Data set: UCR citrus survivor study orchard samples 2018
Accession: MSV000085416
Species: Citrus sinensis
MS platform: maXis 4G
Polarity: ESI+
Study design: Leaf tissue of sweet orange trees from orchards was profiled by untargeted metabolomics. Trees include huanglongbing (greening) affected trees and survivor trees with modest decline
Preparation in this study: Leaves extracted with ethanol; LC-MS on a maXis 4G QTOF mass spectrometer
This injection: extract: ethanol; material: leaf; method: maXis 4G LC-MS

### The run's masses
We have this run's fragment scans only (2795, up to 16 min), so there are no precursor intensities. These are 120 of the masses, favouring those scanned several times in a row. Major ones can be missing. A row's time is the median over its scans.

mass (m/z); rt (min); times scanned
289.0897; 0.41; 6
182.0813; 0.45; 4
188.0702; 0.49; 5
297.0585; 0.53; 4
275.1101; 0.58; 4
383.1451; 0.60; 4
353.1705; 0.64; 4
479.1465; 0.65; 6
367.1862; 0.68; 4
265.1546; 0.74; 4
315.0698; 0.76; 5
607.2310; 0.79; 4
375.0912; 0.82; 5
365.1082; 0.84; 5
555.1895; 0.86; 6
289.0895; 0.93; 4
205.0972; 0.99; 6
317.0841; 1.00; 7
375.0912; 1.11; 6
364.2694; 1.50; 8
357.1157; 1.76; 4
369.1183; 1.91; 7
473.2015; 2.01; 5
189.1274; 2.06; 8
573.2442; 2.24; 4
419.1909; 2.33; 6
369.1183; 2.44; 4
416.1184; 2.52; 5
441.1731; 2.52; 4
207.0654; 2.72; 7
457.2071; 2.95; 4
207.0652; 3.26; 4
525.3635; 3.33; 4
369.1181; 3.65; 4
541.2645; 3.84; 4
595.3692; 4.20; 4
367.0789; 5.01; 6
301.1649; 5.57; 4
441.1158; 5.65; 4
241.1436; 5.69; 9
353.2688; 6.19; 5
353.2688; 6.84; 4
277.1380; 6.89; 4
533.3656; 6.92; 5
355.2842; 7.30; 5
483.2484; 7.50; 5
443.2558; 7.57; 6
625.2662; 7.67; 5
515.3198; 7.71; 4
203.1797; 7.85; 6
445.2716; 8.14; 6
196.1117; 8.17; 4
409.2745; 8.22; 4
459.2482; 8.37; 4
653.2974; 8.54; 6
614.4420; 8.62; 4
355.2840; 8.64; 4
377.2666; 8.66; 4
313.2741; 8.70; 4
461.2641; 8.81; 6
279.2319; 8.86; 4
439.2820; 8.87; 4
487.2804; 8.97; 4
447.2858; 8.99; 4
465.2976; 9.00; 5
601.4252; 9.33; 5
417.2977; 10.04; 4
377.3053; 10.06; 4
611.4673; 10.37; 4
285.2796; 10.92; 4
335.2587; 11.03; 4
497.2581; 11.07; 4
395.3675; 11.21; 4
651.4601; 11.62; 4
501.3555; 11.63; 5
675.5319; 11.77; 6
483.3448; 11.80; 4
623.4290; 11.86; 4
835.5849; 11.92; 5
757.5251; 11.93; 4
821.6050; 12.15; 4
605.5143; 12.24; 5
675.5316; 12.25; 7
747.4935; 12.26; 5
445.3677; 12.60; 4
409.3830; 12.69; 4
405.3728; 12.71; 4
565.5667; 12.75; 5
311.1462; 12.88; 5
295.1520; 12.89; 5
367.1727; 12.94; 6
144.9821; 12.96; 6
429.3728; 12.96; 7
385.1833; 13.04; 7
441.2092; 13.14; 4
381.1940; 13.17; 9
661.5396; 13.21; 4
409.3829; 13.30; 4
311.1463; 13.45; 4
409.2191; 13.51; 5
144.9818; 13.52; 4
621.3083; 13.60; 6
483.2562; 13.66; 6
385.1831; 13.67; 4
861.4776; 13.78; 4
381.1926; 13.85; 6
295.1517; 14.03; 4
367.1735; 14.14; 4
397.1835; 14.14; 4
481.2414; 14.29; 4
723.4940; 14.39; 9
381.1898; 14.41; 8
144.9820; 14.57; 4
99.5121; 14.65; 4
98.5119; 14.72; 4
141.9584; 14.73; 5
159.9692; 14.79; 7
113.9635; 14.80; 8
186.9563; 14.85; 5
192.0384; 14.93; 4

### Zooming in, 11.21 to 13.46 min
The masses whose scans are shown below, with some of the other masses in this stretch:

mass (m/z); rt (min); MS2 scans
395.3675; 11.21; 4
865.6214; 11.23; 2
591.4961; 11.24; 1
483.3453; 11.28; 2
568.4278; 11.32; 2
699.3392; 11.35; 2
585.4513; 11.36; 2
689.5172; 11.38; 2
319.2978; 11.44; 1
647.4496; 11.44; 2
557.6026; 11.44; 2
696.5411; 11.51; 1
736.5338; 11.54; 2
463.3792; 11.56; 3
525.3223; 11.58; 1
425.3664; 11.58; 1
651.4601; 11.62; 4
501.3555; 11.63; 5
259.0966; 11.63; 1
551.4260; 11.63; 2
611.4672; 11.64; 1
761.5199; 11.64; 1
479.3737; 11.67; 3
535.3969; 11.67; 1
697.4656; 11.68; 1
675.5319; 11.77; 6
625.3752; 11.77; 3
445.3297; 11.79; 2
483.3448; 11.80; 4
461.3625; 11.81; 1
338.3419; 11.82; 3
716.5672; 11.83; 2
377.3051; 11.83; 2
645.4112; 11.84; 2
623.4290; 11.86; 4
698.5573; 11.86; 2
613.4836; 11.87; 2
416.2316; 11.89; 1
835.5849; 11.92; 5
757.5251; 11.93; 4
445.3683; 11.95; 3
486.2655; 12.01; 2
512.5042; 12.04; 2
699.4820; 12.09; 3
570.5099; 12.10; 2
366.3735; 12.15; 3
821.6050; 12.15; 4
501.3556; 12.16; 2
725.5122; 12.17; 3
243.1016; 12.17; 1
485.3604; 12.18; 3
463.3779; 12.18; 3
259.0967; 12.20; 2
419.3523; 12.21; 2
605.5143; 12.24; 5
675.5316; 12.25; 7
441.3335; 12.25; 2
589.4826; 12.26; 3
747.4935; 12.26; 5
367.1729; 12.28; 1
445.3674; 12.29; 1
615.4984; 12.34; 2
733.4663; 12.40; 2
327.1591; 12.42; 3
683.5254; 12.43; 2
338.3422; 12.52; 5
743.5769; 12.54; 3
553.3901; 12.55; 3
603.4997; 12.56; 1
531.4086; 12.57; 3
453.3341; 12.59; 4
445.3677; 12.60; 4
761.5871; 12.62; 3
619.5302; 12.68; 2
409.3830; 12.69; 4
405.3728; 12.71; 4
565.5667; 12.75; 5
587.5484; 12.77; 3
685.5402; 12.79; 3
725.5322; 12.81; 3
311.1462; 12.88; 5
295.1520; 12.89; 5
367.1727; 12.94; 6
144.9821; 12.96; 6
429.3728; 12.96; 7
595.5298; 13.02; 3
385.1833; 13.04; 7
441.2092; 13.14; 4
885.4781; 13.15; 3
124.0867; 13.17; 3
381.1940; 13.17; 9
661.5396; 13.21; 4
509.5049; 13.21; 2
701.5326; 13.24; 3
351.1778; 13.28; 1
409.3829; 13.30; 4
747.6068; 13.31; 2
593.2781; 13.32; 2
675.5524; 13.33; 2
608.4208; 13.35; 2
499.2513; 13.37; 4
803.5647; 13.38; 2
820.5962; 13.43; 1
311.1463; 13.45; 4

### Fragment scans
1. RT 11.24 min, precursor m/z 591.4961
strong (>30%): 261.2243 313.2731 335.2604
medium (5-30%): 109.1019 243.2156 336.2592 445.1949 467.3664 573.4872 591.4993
Ion formula probably C35H68NaO5+. Much of the strong signal is not assigned to this ion.

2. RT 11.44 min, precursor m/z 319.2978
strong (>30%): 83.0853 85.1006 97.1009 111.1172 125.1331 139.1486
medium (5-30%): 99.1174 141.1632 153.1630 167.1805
By mass alone: 153.1630 C11H21+, 141.1632 C10H21+, 97.1009 C7H13+, 85.1006 C6H13+, 83.0853 C6H11+.

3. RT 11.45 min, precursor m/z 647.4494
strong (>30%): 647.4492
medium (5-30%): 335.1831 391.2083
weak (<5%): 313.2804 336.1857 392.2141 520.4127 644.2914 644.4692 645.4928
C36H64NaO8+; most likely C36H64O8 as [M+Na]+. No structure assigned. Confidence 0.80.
Annotated peaks: 335.1831 C17H28NaO5+; 391.2083 C20H32NaO6+; 647.4492 C36H64NaO8+ precursor

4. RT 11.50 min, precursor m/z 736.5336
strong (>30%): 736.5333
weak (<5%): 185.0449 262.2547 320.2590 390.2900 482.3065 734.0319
Ion formula probably C40H75NNaO9+. A better scan would help confirm this. Confidence 0.69.
Annotated peaks: 185.0449 C8H9O5+; 390.2900 C28H38O+•; 482.3065 C24H45NNaO7+; 736.5333 C40H75NNaO9+ precursor

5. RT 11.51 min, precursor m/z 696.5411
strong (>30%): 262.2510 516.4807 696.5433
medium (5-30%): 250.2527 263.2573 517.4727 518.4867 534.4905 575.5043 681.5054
Composition C40H74NO8+; not identified further. A better scan would help confirm this.

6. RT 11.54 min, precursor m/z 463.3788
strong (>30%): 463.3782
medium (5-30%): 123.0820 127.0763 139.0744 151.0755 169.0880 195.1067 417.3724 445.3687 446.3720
Ion formula probably C29H51O4+.

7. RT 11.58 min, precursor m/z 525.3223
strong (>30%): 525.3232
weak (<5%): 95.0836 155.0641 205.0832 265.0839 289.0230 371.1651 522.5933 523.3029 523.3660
Unknown.

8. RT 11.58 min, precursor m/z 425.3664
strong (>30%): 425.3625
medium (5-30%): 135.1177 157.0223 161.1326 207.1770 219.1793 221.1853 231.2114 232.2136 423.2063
By mass alone: 161.1326 C12H17+.

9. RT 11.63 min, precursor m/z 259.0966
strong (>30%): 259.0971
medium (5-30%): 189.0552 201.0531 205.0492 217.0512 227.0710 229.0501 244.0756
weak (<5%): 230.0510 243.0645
Composition C15H15O4+; not identified further. A better scan would help confirm this. Confidence 0.98.
Annotated peaks: 189.0552 C11H9O3+ (C4H6O lost); 205.0492 C11H9O4+ (C4H6 lost); 229.0501 C13H9O4+ (C2H6 lost); 243.0645 C14H11O4+ (CH4 lost); 259.0971 C15H15O4+ precursor
Candidates for C15H14O4 [M+H]+, with the chance of each: 4-methoxy-8,8-dimethylpyrano[2,3-f]chromen-2-one, COc1cc(=O)oc2c3c(ccc12)OC(C)(C)C=C3, p=13%; Alloxanthoxyletin, COc1cc2oc(=O)ccc2c2c1C=CC(C)(C)O2, p=10%; Xanthoxyletin, COc1c2c(cc3oc(=O)ccc13)OC(C)(C)C=C2, p=9%; 5-Methoxyseselin, COc1cc2c(c3oc(=O)ccc13)C=CC(C)(C)O2, p=8%; 5-methoxy-2,2-dimethylpyrano[3,2-h]chromen-9-one, COc1cc2ccc(=O)oc2c2c1C=CC(C)(C)O2, p=4%; something else, p=56%

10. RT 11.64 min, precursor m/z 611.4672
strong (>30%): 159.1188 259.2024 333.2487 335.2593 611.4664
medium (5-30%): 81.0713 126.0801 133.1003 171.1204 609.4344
Composition C39H63O5+; not identified further. Much of the strong signal is not assigned to this ion.

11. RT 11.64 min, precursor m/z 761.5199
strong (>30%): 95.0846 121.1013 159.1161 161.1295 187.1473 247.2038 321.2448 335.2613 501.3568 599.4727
Ion formula probably C44H73O10+.

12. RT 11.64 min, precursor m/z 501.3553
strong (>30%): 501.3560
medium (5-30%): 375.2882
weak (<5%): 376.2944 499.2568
C29H50NaO5+; most likely C29H50O5 as [M+Na]+. No structure assigned. Another ion of the same compound would help confirm this. Confidence 0.72.
Annotated peaks: 375.2882 C24H39O3+; 501.3560 C29H50NaO5+ precursor

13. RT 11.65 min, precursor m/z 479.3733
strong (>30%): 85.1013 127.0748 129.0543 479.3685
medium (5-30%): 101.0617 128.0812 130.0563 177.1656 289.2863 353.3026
Appears at about the same time as scan 12, and the two masses fit one molecule, C29H50O5, as [M+Na]+ there and [M+H]+ here. The ion is then C29H51O5+.
Annotated peaks: 85.1013 C6H13+; 127.0748 C7H11O2+; 129.0543 C6H9O3+; 479.3685 C29H51O5+ precursor
Candidates for C29H50O5 [M+H]+, with the chance of each: Homocastasterone, CCC(C(C)C)C(O)C(O)C(C)C1CCC2C3CC(=O)C4CC(O)C(O)CC4(C)C3CCC12C, p=6%; CCC(C(C)C)C(O)C(O)C(C)C1CCC2C3CC(=O)C4(O)CC(O)CCC4(C)C3CCC12C, p=4%; something else, p=90%

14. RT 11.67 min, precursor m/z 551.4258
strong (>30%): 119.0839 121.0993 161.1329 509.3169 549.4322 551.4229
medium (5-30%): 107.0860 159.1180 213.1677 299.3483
Composition C40H55O+; not identified further. A better scan would help confirm this.

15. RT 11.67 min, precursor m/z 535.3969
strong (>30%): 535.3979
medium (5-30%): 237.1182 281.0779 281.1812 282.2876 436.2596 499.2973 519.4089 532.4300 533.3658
Ion formula probably C30H56NaO6+.

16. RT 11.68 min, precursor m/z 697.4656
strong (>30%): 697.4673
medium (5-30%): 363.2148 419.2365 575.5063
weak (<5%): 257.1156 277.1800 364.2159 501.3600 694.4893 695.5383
No annotation.

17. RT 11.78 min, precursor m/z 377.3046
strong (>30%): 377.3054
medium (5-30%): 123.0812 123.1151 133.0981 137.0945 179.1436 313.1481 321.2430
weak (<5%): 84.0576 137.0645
Ion formula probably C24H41O3+.

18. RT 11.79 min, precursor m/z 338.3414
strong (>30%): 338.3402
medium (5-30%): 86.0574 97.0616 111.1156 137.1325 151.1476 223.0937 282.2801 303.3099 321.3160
Ion formula probably C22H44NO+.

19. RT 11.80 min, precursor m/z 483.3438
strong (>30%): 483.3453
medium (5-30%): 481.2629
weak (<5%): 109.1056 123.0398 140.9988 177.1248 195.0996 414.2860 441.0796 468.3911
Ion formula probably C29H48NaO4+. Another ion of the same compound would help confirm this.

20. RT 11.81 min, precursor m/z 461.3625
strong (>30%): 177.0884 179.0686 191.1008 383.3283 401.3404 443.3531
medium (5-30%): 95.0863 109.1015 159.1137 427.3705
Losses from the precursor: C2H4O2 to 401.3404. By mass alone: 109.1015 C8H13+.

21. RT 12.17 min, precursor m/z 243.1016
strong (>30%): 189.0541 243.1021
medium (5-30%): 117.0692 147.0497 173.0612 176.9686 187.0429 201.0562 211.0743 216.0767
Composition C15H15O3+; not identified further.

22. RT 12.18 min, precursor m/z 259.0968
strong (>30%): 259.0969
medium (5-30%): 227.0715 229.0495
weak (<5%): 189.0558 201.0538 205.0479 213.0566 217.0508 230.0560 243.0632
Composition C15H15O4+; not identified further. May be an in-source fragment.

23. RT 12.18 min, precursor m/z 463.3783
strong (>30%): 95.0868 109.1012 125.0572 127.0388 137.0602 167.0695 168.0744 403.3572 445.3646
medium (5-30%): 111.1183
Composition C29H51O4+; not identified further.

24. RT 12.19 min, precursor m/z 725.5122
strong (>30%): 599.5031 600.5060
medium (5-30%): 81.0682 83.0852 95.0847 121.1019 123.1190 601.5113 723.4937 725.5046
C41H74O8P+; most likely C41H73O8P as [M+H]+. No structure assigned. Confidence 0.82. Likely class: Glycerophospholipids.
Annotated peaks: 83.0852 C6H11+; 95.0847 C7H11+; 121.1019 C9H13+; 599.5031 C39H67O4+; 725.5046 C41H74O8P+ precursor
Candidates for C41H73O8P [M+H]+, with the chance of each: CCCCCC=CCC=CCCCCCCCC(=O)OCC(COP(=O)(O)OCC)OC(=O)CCCCCCCC=CCC=CCCCCC, p=19%; CCC=CCC=CCC=CCCCCCC(=O)OC(COC(=O)CCCCCCCCCC=CCCCCCCCC)COP(=O)(O)OCC, p=12%; CCCC=CCC=CCCCCCCCC(=O)OCC(COP(=O)(O)OCC)OC(=O)CCCCCCCCCC=CCC=CCCCCC, p=7%; CCCCC=CCCCCCCCC(=O)OCC(COP(=O)(O)OCC)OC(=O)CCCCCCCCC=CCC=CCC=CCCCCC, p=6%; CCC=CCC=CCC=CCCCCCCCCCC(=O)OC(COC(=O)CCCCCCCC=CCCCCCC)COP(=O)(O)OCC, p=5%; something else, p=51%

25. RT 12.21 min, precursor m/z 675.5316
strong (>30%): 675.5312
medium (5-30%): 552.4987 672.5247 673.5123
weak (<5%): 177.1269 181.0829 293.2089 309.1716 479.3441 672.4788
Not annotated.

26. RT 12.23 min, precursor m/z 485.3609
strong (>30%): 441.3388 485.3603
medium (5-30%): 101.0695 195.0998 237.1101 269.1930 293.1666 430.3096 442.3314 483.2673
Ion formula probably C29H50NaO4+. Another ion of the same compound would help confirm this.

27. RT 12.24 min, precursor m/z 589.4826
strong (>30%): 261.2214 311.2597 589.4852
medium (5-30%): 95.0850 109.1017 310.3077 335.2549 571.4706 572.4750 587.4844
Losses from the precursor: H2O to 571.4706. By mass alone: 95.0850 C7H11+.

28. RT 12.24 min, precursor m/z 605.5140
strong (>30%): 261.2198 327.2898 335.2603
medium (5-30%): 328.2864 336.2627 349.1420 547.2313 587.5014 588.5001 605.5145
C38H69O5+; most likely C38H68O5 as [M+H]+. No structure assigned.

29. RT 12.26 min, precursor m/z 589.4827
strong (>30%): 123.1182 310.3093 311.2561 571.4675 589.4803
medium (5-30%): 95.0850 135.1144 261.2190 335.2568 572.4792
Ion formula probably C37H65O5+.

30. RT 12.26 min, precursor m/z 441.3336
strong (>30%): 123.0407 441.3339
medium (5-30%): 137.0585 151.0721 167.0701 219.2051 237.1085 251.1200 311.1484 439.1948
Ion formula probably C27H46NaO3+. Another ion of the same compound would help confirm this.

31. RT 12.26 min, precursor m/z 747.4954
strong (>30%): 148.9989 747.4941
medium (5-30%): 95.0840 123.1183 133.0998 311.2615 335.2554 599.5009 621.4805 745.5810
Ion formula probably C43H72O8P+.

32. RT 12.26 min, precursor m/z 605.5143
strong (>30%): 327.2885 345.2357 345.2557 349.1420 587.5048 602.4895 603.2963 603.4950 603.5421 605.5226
Unknown.

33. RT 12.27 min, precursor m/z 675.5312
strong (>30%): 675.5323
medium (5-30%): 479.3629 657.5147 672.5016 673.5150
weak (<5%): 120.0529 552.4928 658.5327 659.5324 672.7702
Ion formula probably C40H71N2O6+.

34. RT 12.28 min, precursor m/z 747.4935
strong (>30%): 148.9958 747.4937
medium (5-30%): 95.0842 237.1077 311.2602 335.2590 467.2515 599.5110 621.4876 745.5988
Ion formula probably C41H73NaO8P+. A better scan would help confirm this.

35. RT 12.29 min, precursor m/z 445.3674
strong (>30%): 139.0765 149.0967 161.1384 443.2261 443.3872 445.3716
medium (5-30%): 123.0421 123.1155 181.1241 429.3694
Ion formula probably C29H49O3+. Much of the strong signal is not assigned to this ion.

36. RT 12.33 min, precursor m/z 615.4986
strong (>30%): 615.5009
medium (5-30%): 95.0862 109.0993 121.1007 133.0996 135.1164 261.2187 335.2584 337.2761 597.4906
By mass alone: 135.1164 C10H15+, 121.1007 C9H13+.

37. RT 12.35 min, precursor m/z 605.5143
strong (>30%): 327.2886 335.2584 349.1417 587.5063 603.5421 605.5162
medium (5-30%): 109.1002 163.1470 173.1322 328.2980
C38H69O5+; most likely C38H68O5 as [M+H]+. No structure assigned.

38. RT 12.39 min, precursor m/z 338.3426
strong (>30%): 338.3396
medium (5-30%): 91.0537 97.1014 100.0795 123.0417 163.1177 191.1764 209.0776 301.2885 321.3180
Composition C22H44NO+; not identified further. A better scan would help confirm this.

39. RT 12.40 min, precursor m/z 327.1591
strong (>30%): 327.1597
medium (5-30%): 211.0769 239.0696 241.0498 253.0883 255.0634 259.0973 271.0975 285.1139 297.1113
Composition C20H23O4+; not identified further. A better scan would help confirm this.

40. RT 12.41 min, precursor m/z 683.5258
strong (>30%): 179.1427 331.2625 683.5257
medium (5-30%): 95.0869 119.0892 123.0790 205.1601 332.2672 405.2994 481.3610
Ion formula probably C43H71O6+. A better scan would help confirm this. Confidence 0.82.
Annotated peaks: 179.1427 C12H19O+; 331.2625 C22H35O2+; 405.2994 C25H41O4+

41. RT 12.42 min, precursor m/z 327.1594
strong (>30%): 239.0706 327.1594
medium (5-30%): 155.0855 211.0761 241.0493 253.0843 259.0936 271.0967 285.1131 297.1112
C20H23O4+; most likely C20H22O4 as [M+H]+. No structure assigned. A better scan would help confirm this. Confidence 0.80.
Annotated peaks: 155.0855 C12H11+; 239.0706 C15H11O3+ (C5H12O lost); 241.0493 C14H9O4+ (C6H14 lost); 271.0967 C16H15O4+ (C4H8 lost); 297.1112 C18H17O4+ (C2H6 lost); 327.1594 C20H23O4+ precursor

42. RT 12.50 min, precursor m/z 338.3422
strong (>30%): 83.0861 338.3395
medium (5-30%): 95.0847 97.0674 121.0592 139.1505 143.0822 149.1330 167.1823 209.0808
Ion formula probably C22H44NO+.

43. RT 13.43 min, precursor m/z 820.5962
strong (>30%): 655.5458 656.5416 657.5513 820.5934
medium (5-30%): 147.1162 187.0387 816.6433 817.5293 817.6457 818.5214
By mass alone: 147.1162 C11H15+.

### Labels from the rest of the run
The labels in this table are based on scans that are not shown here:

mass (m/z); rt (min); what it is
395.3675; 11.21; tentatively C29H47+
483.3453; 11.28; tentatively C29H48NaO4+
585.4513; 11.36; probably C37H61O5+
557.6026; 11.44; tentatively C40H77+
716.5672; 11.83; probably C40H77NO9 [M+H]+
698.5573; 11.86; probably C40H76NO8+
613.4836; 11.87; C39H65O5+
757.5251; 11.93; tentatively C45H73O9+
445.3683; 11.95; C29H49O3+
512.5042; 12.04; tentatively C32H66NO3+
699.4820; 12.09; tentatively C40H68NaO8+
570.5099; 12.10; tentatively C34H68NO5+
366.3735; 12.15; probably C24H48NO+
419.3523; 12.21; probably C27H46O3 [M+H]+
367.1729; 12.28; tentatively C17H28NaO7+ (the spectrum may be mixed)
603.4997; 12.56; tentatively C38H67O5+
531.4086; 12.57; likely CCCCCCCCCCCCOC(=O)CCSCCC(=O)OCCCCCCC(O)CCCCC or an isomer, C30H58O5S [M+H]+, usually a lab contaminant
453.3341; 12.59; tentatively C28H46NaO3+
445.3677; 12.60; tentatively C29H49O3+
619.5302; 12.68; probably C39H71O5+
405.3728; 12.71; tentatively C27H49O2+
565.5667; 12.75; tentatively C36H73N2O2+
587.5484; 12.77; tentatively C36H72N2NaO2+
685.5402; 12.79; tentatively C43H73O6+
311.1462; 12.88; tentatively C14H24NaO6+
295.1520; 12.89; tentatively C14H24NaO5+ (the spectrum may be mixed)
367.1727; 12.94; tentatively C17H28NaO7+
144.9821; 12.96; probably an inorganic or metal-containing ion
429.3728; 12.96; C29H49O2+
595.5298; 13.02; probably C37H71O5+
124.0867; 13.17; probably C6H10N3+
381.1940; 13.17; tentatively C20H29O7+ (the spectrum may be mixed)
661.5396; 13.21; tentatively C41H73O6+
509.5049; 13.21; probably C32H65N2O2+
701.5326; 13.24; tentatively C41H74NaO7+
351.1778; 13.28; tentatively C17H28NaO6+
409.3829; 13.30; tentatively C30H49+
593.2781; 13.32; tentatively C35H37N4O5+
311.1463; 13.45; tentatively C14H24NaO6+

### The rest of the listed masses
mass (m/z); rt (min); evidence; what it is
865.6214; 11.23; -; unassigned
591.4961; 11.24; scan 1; tentatively C35H68NaO5+ (the spectrum may be mixed)
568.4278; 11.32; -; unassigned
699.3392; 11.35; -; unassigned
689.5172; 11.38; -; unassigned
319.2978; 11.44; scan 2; unassigned
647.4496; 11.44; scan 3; probably C36H64O8 [M+Na]+
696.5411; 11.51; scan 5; probably C40H74NO8+
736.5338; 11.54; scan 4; tentatively C40H75NNaO9+
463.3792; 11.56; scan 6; tentatively C29H51O4+
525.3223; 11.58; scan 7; unassigned
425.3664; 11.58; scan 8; unassigned
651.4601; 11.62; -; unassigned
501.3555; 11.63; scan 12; probably C29H50O5 [M+Na]+
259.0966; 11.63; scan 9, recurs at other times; probably C15H15O4+ (perhaps background, or a peak's tail)
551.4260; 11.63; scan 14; probably C40H55O+
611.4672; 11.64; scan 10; probably C39H63O5+ (the spectrum may be mixed)
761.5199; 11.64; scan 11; tentatively C44H73O10+
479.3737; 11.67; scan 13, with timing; probably [M+H]+ of the molecule that gives 501.3555 (C29H50O5)
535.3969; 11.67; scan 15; tentatively C30H56NaO6+
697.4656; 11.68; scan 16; unassigned
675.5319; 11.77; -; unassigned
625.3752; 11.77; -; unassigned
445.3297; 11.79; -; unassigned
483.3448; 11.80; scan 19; tentatively C29H48NaO4+
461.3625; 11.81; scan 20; unassigned
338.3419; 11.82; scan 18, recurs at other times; tentatively C22H44NO+ (perhaps background, or a peak's tail)
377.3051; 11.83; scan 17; tentatively C24H41O3+
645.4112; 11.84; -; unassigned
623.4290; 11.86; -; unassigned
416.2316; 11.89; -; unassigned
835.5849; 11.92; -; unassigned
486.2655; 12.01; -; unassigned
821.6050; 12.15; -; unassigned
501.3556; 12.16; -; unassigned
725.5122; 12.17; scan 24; probably C41H73O8P [M+H]+
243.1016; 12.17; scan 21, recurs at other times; probably C15H15O3+ (perhaps background, or a peak's tail)
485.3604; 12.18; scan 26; tentatively C29H50NaO4+
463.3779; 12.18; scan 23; probably C29H51O4+
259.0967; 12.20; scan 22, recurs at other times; probably C15H15O4+ (perhaps background, or a peak's tail)
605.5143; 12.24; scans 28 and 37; probably C38H68O5 [M+H]+
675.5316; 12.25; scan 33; tentatively C40H71N2O6+
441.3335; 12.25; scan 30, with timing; probably [M+Na]+ of the molecule that gives 419.3523 (C27H46O3)
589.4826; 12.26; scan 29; tentatively C37H65O5+
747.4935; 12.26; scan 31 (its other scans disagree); tentatively C43H72O8P+
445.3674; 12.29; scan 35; tentatively C29H49O3+ (the spectrum may be mixed)
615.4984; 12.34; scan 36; unassigned
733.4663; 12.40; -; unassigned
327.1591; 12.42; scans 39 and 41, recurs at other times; probably C20H22O4 [M+H]+ (perhaps background, or a peak's tail)
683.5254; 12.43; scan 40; tentatively C43H71O6+
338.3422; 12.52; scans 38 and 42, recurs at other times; probably C22H44NO+ (perhaps background, or a peak's tail)
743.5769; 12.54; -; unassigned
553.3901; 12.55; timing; probably [M+Na]+ of the molecule that gives 531.4086 (likely CCCCCCCCCCCCOC(=O)CCSCCC(=O)OCCCCCCC(O)CCCCC or an isomer), usually a lab contaminant
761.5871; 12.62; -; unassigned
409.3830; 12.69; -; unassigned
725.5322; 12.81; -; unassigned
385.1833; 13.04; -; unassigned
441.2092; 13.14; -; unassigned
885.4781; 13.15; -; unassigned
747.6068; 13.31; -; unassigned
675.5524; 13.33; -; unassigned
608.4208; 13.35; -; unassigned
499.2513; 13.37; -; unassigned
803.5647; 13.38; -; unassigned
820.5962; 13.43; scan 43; unassigned

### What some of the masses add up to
- At 11.63 min, 2 masses probably come from one molecule, C29H50O5: 501.3555 [M+Na]+ and 479.3737 [M+H]+.
- At 12.21 min, 2 masses probably come from one molecule, C27H46O3: 419.3523 [M+H]+ and 441.3335 [M+Na]+.
- At 12.57 min, 2 masses probably come from one molecule, likely CCCCCCCCCCCCOC(=O)CCSCCC(=O)OCCCCCCC(O)CCCCC or an isomer (C30H58O5S), usually a lab contaminant: 531.4086 [M+H]+ and 553.3901 [M+Na]+.